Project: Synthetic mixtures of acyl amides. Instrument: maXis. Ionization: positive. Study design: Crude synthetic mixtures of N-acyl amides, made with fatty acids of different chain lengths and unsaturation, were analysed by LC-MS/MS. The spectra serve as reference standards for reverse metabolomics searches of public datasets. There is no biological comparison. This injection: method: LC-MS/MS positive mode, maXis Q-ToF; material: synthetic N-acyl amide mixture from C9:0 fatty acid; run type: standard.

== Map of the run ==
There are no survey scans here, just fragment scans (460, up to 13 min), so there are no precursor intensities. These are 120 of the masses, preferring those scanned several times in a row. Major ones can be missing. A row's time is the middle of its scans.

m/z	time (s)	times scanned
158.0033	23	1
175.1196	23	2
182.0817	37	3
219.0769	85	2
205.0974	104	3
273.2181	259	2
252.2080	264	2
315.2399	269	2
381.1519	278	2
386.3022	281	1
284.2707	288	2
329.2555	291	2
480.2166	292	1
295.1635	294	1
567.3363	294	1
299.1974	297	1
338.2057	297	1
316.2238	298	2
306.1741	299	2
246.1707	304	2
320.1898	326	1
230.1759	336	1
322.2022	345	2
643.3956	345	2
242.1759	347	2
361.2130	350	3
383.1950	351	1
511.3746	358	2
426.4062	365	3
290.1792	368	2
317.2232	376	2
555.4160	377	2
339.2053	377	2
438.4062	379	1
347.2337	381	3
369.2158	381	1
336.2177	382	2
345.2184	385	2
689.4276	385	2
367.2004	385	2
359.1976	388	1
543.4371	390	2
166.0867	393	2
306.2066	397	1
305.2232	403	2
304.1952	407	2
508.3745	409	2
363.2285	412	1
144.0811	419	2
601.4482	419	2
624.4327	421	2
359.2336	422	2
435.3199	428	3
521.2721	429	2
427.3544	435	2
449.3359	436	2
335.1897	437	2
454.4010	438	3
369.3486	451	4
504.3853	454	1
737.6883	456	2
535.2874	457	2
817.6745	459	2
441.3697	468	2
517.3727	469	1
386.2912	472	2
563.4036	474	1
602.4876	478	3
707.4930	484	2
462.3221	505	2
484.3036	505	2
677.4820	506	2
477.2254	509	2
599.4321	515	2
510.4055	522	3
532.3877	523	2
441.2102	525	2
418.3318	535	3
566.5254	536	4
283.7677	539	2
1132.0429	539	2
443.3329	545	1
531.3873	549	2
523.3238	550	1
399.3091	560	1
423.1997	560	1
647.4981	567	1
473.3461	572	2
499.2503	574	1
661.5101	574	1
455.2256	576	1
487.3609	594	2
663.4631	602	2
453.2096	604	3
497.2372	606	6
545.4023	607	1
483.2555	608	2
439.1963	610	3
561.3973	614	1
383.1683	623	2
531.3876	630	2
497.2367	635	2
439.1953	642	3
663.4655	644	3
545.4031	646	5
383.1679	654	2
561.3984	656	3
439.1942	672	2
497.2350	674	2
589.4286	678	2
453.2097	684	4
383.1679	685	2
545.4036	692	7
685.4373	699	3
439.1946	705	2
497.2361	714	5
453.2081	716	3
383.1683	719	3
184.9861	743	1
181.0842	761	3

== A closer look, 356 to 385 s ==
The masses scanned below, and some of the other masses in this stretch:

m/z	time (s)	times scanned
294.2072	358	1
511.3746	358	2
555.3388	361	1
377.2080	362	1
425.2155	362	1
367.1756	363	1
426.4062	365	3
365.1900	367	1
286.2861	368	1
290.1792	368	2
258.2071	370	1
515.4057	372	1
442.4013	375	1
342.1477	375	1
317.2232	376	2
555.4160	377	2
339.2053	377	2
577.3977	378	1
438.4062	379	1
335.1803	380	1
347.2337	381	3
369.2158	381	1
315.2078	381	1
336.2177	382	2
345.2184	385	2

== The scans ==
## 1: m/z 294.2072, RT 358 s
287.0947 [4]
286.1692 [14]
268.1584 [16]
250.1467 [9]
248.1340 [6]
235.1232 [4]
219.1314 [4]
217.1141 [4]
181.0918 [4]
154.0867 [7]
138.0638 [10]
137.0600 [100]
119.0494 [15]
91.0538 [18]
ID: Ion formula C17H28NO3+; adduct and structure open. Confidence 1.00. Likely class: Phenols.
Peak formulas, by exact mass: m/z 91.0538 C7H7+; m/z 119.0494 C8H7O+; m/z 137.0600 C8H9O2+; m/z 154.0867 C8H12NO2+

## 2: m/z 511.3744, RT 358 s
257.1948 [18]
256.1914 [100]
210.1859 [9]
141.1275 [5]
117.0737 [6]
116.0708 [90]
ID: Ion formula probably C28H51N2O6+. This scan alone may not settle the call. Confidence 0.59.
Peak formulas, by exact mass: m/z 116.0708 C5H10NO2+; m/z 141.1275 C9H17O+; m/z 210.1859 C13H24NO+; m/z 256.1914 C14H26NO3+

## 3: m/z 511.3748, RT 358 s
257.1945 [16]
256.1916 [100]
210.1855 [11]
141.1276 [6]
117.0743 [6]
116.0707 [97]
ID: Ion formula probably C28H51N2O6+. This scan alone may not settle the call. Confidence 0.71.
Peak formulas, by exact mass: m/z 116.0707 C5H10NO2+; m/z 141.1276 C9H17O+; m/z 210.1855 C13H24NO+; m/z 256.1916 C14H26NO3+

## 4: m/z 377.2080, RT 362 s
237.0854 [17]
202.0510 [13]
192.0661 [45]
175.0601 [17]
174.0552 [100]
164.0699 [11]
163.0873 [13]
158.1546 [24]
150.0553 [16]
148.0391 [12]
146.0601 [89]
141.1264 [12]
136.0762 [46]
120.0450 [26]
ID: C20H29N2O5+; most likely C20H28N2O5 as [M+H]+. No structure assigned. Confidence 0.79.
Peak formulas, by exact mass: m/z 120.0450 C7H6NO+; m/z 136.0762 C8H10NO+; m/z 146.0601 C9H8NO+; m/z 148.0391 C8H6NO2+; m/z 150.0553 C8H8NO2+; m/z 158.1546 C9H20NO+; m/z 163.0873 C9H11N2O+; m/z 174.0552 C10H8NO2+; m/z 192.0661 C10H10NO3+; m/z 202.0510 C11H8NO3+

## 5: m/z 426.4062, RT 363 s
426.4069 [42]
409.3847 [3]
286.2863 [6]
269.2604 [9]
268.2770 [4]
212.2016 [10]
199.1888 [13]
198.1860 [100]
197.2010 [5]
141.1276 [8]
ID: C25H52N3O2+; most likely C25H51N3O2 as [M+H]+. No structure assigned. Confidence 0.93. Likely class: Fatty Acyls.
Ranked candidates for C25H51N3O2 [M+H]+: CCCCCCCCC(=O)NCCCCNCCCNC(=O)CCCCCCCC (in silico): 14%; none of these: 86%
Peak formulas, by exact mass: m/z 141.1276 C9H17O+; m/z 197.2010 C12H25N2+; m/z 198.1860 C12H24NO+; m/z 212.2016 C13H26NO+; m/z 269.2604 C16H33N2O+; m/z 286.2863 C16H36N3O+; m/z 426.4069 C25H52N3O2+ precursor

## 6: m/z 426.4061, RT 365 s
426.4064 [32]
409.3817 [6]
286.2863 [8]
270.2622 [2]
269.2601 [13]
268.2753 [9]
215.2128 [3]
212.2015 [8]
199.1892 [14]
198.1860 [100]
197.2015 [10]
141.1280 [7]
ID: C25H52N3O2+; most likely C25H51N3O2 as [M+H]+. No structure assigned. Confidence 0.93. Likely class: Fatty Acyls.
Ranked candidates for C25H51N3O2 [M+H]+: CCCCCCCCC(=O)NCCCCNCCCNC(=O)CCCCCCCC (in silico): 14%; none of these: 86%
Peak formulas, by exact mass: m/z 141.1280 C9H17O+; m/z 197.2015 C12H25N2+; m/z 198.1860 C12H24NO+; m/z 212.2015 C13H26NO+; m/z 268.2753 C16H34N3+; m/z 269.2601 C16H33N2O+; m/z 286.2863 C16H36N3O+; m/z 426.4064 C25H52N3O2+ precursor

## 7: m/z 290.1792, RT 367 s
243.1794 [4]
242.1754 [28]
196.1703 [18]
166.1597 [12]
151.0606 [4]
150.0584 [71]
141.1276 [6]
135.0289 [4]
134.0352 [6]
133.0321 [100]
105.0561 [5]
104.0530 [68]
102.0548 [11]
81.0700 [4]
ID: C14H28NO3S+; most likely C14H27NO3S as [M+H]+. No structure assigned. Confidence 0.99. Likely class: Carboxylic acids and derivatives.
Ranked candidates for C14H27NO3S [M+H]+: Met-C9:0, CCCCCCCCC(=O)NC(CCSC)C(=O)O (in silico): 11%; none of these: 89%
Peak formulas, by exact mass: m/z 81.0700 C6H9+; m/z 102.0548 C4H8NO2+; m/z 104.0530 C4H10NS+; m/z 133.0321 C5H9O2S+; m/z 141.1276 C9H17O+; m/z 150.0584 C5H12NO2S+; m/z 166.1597 C11H20N+; m/z 196.1703 C12H22NO+ loss of C2H6O2S; m/z 242.1754 C13H24NO3+ loss of CH4S

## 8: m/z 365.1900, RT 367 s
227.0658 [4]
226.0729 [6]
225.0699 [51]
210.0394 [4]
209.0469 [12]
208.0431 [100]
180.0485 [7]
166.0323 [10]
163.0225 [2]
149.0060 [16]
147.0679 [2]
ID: Candidate ion formulas, none certain: C19H29N2O3S+, score 0.34.

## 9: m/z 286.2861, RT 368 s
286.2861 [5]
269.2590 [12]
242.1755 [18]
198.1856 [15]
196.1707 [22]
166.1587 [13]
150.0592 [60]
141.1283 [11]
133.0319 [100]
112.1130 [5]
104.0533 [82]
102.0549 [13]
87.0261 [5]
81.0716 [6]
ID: Mass differences fit NH3 to 269.2590. Low-mass fragments fit 141.1283 C9H17O+.

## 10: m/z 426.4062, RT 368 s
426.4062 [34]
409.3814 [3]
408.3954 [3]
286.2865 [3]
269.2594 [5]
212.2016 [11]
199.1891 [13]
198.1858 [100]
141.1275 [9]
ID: C25H52N3O2+; most likely C25H51N3O2 as [M+H]+. No structure assigned. Confidence 0.93. Likely class: Fatty Acyls.
Ranked candidates for C25H51N3O2 [M+H]+: CCCCCCCCC(=O)NCCCCNCCCNC(=O)CCCCCCCC (in silico): 14%; none of these: 86%
Peak formulas, by exact mass: m/z 141.1275 C9H17O+; m/z 198.1858 C12H24NO+; m/z 212.2016 C13H26NO+; m/z 269.2594 C16H33N2O+; m/z 426.4062 C25H52N3O2+ precursor

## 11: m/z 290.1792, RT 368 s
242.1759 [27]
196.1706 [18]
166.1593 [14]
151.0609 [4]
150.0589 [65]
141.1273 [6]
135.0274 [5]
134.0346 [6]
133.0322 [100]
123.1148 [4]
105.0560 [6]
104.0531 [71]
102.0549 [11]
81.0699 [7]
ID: C14H28NO3S+; most likely C14H27NO3S as [M+H]+. No structure assigned. Confidence 0.99. Likely class: Carboxylic acids and derivatives.
Ranked candidates for C14H27NO3S [M+H]+: Met-C9:0, CCCCCCCCC(=O)NC(CCSC)C(=O)O (in silico): 11%; none of these: 89%
Peak formulas, by exact mass: m/z 81.0699 C6H9+; m/z 102.0549 C4H8NO2+; m/z 104.0531 C4H10NS+; m/z 133.0322 C5H9O2S+; m/z 135.0274 C8H7S+; m/z 141.1273 C9H17O+; m/z 150.0589 C5H12NO2S+; m/z 166.1593 C11H20N+; m/z 196.1706 C12H22NO+ loss of C2H6O2S; m/z 242.1759 C13H24NO3+ loss of CH4S

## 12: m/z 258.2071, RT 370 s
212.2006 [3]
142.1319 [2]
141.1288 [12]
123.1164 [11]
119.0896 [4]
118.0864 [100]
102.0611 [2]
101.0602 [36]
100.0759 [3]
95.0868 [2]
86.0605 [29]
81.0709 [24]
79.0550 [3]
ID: Ion formula C14H28NO3+; adduct and structure open. Confidence 1.00. Likely class: Carboxylic acids and derivatives.
Peak formulas, by exact mass: m/z 81.0709 C6H9+; m/z 86.0605 C4H8NO+; m/z 101.0602 C5H9O2+; m/z 118.0864 C5H12NO2+; m/z 123.1164 C9H15+; m/z 141.1288 C9H17O+

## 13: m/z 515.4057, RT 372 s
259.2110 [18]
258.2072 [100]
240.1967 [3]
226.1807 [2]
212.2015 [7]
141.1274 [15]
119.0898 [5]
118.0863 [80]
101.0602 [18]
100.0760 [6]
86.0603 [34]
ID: Possibly a dimer of the ion at 258.2072. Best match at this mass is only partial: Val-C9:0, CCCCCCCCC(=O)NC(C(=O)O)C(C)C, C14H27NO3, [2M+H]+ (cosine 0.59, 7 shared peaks). Candidate ion formulas, none certain: C28H55N2O6+, score 0.23. Low-mass fragments fit 141.1274 C9H17O+, 118.0863 C5H12NO2+, 101.0602 C5H9O2+, 100.0760 C5H10NO+, 86.0603 C4H8NO+.

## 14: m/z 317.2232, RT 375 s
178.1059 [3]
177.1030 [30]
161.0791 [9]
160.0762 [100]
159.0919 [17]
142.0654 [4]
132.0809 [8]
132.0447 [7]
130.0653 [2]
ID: C19H29N2O2+; most likely C19H28N2O2 as [M+H]+. No structure assigned. Confidence 1.00. Likely class: Indoles and derivatives.
Ranked candidates for C19H28N2O2 [M+H]+: CC(C)CCCCCC(=O)NCCc1c[nH]c2ccc(O)cc12 (in silico): 11%; C9:0 Serotonin, CCCCCCCCC(=O)NCCc1c[nH]c2ccc(O)cc12 (in silico): 5%; none of these: 84%
Peak formulas, by exact mass: m/z 132.0447 C8H6NO+; m/z 132.0809 C9H10N+; m/z 159.0919 C10H11N2+; m/z 160.0762 C10H10NO+; m/z 177.1030 C10H13N2O+

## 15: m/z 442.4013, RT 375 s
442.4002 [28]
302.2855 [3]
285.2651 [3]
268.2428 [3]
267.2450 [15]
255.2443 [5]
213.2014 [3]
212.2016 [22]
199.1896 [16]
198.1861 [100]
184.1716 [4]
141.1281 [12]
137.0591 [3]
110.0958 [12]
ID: Candidate ion formulas, none certain: C25H52N3O3+, score 0.29. Low-mass fragments fit 141.1281 C9H17O+.

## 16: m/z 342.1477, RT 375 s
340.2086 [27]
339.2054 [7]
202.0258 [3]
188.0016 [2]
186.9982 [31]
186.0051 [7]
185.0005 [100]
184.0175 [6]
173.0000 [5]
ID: Ion formula probably C17H25ClNO4+. Confidence 0.72.
Peak formulas, by exact mass: m/z 173.0000 C7H6ClO3+; m/z 185.0005 C8H6ClO3+

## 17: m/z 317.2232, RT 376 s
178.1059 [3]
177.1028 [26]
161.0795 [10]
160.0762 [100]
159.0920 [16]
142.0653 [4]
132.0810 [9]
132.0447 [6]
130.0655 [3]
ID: C19H29N2O2+; most likely C19H28N2O2 as [M+H]+. No structure assigned. Confidence 1.00. Likely class: Indoles and derivatives.
Ranked candidates for C19H28N2O2 [M+H]+: CC(C)CCCCCC(=O)NCCc1c[nH]c2ccc(O)cc12 (in silico): 11%; C9:0 Serotonin, CCCCCCCCC(=O)NCCc1c[nH]c2ccc(O)cc12 (in silico): 5%; none of these: 84%
Peak formulas, by exact mass: m/z 132.0447 C8H6NO+; m/z 132.0810 C9H10N+; m/z 142.0653 C10H8N+; m/z 159.0920 C10H11N2+; m/z 160.0762 C10H10NO+; m/z 177.1028 C10H13N2O+

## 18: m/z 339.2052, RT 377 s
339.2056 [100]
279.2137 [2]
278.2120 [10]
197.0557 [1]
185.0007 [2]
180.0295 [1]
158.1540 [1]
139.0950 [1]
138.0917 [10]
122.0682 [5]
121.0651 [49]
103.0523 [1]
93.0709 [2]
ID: Appears at about the same time as scan 14, and the two masses fit one molecule, C19H28N2O2, as [M+H]+ there and [M+Na]+ here. So this ion is probably C19H28N2NaO2+.
Peak formulas, by exact mass: m/z 93.0709 C7H9+; m/z 121.0651 C8H9O+; m/z 138.0917 C8H12NO+; m/z 339.2056 C19H28N2NaO2+ precursor

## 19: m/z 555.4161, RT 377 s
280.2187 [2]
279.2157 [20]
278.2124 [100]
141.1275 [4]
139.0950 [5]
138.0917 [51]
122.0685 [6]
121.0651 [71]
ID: Possibly a dimer of the ion at 278.2124. Candidate ion formulas, none certain: C34H55N2O4+, score 0.17. Low-mass fragments fit 138.0917 C8H12NO+, 121.0651 C8H9O+.

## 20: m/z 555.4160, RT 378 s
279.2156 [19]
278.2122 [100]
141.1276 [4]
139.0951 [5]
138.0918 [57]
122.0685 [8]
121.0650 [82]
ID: Possibly a dimer of the ion at 278.2122. Candidate ion formulas, none certain: C34H55N2O4+, score 0.18. Low-mass fragments fit 138.0918 C8H12NO+, 121.0650 C8H9O+.

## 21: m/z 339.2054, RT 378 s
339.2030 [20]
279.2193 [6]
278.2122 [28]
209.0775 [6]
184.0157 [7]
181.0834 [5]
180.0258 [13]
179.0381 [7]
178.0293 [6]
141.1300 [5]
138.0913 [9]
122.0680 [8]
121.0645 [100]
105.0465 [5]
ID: Comes out with scan 14, and the two masses fit one molecule, C19H28N2O2, as [M+H]+ there and [M+Na]+ here. That would make the ion C19H28N2NaO2+.
Peak formulas, by exact mass: m/z 121.0645 C8H9O+; m/z 138.0913 C8H12NO+; m/z 339.2030 C19H28N2NaO2+ precursor

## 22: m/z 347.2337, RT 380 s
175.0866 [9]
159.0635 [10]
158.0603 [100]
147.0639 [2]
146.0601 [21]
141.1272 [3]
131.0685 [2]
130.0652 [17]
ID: Ion formula probably C20H31N2O3+. Confidence 0.70.
Peak formulas, by exact mass: m/z 130.0652 C9H8N+; m/z 146.0601 C9H8NO+; m/z 158.0603 C10H8NO+; m/z 175.0866 C10H11N2O+

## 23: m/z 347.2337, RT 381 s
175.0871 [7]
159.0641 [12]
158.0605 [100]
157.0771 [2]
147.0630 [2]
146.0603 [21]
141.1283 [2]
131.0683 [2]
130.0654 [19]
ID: Ion formula probably C20H31N2O3+. Confidence 0.70.
Peak formulas, by exact mass: m/z 130.0654 C9H8N+; m/z 146.0603 C9H8NO+; m/z 158.0605 C10H8NO+; m/z 175.0871 C10H11N2O+

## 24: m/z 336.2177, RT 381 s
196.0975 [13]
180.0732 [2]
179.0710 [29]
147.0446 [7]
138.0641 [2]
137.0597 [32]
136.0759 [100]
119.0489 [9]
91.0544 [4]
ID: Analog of Tyr-C9:0 (CCCCCCCCC(=O)NC(Cc1ccc(O)cc1)C(=O)O); mass difference +14.0157, +CH2. (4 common, 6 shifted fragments) So [M+H]+ of C19H29NO4. Suggests one more CH2 (methylated form or homolog).
Peak formulas, by exact mass: m/z 91.0544 C7H7+; m/z 119.0489 C8H7O+; m/z 136.0759 C8H10NO+; m/z 137.0597 C8H9O2+; m/z 147.0446 C9H7O2+; m/z 179.0710 C10H11O3+; m/z 196.0975 C10H14NO3+

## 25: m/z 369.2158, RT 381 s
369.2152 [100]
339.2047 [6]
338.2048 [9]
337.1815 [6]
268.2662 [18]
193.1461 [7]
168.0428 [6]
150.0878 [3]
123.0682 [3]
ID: Ion formula probably C20H30N2NaO3+. Another ion of the same compound would help confirm this.

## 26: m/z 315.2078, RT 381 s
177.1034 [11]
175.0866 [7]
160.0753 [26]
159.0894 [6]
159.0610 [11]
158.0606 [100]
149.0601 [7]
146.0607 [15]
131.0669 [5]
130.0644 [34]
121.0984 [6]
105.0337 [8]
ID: C19H27N2O2+; most likely C19H26N2O2 as [M+H]+. No structure assigned. Confidence 0.76.
Peak formulas, by exact mass: m/z 105.0337 C7H5O+; m/z 121.0984 C4H13N2O2+; m/z 146.0607 C9H8NO+; m/z 149.0601 C9H9O2+; m/z 158.0606 C10H8NO+; m/z 160.0753 C10H10NO+; m/z 175.0866 C10H11N2O+; m/z 177.1034 C10H13N2O+

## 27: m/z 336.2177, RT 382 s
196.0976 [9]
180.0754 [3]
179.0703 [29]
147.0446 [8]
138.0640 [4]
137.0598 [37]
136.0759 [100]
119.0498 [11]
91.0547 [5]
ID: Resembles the [M+H]+ spectrum of Tyr-C9:0 (CCCCCCCCC(=O)NC(Cc1ccc(O)cc1)C(=O)O, m/z 322.2013); the precursor differs by +CH2. 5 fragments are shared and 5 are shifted. Formula C19H29NO4, [M+H]+. Likely change: one more CH2 (methylated form or homolog).
Peak formulas, by exact mass: m/z 91.0547 C7H7+; m/z 119.0498 C8H7O+; m/z 136.0759 C8H10NO+; m/z 137.0598 C8H9O2+; m/z 147.0446 C9H7O2+; m/z 179.0703 C10H11O3+; m/z 196.0976 C10H14NO3+

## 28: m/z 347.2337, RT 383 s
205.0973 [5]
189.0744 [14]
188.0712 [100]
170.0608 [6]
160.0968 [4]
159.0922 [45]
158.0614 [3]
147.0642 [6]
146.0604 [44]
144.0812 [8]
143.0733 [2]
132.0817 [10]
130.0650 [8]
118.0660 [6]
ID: C20H31N2O3+; most likely C20H30N2O3 as [M+H]+. No structure assigned. Confidence 0.87. Likely class: Carboxylic acids and derivatives.
Ranked candidates for C20H30N2O3 [M+H]+: O=C(CCCCCCCCCO)NCCc1c[nH]c2ccc(O)cc12: 6%; O=C(O)C(Cc1c[nH]c2ccccc12)NCCCCCCCCCO (in silico): 4%; none of these: 90%
Peak formulas, by exact mass: m/z 118.0660 C8H8N+; m/z 130.0650 C9H8N+; m/z 132.0817 C9H10N+; m/z 144.0812 C10H10N+; m/z 146.0604 C9H8NO+; m/z 159.0922 C10H11N2+; m/z 170.0608 C11H8NO+; m/z 188.0712 C11H10NO2+; m/z 205.0973 C11H13N2O2+

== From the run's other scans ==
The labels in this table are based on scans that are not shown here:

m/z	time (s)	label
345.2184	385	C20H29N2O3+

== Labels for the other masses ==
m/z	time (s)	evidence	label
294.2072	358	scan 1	C17H28NO3+
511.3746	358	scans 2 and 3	tentatively C28H51N2O6+
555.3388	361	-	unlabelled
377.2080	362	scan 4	probably C20H28N2O5 [M+H]+
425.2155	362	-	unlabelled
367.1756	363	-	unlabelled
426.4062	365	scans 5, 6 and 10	probably C25H51N3O2 [M+H]+
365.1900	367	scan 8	unlabelled
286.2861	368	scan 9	unlabelled
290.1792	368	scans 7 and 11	probably C14H27NO3S [M+H]+
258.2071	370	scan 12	C14H28NO3+
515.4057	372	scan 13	unlabelled
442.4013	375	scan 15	unlabelled
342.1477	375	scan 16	tentatively C17H25ClNO4+
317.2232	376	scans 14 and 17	probably C19H28N2O2 [M+H]+
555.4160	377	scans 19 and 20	unlabelled
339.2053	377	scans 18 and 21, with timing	probably [M+Na]+ of the molecule that gives 317.2232 (C19H28N2O2)
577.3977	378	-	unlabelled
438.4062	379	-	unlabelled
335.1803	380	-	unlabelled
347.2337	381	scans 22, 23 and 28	probably C20H30N2O3 [M+H]+
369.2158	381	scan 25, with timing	probably [M+Na]+ of the molecule that gives 347.2337 (C20H30N2O3)
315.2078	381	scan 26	probably C19H26N2O2 [M+H]+
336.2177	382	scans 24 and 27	probably C19H29NO4 [M+H]+

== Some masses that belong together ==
- At 376 s, 2 masses probably come from one molecule, C19H28N2O2: 317.2232 [M+H]+ and 339.2053 [M+Na]+.
- At 381 s, 2 masses probably come from one molecule, C20H30N2O3: 347.2337 [M+H]+ and 369.2158 [M+Na]+.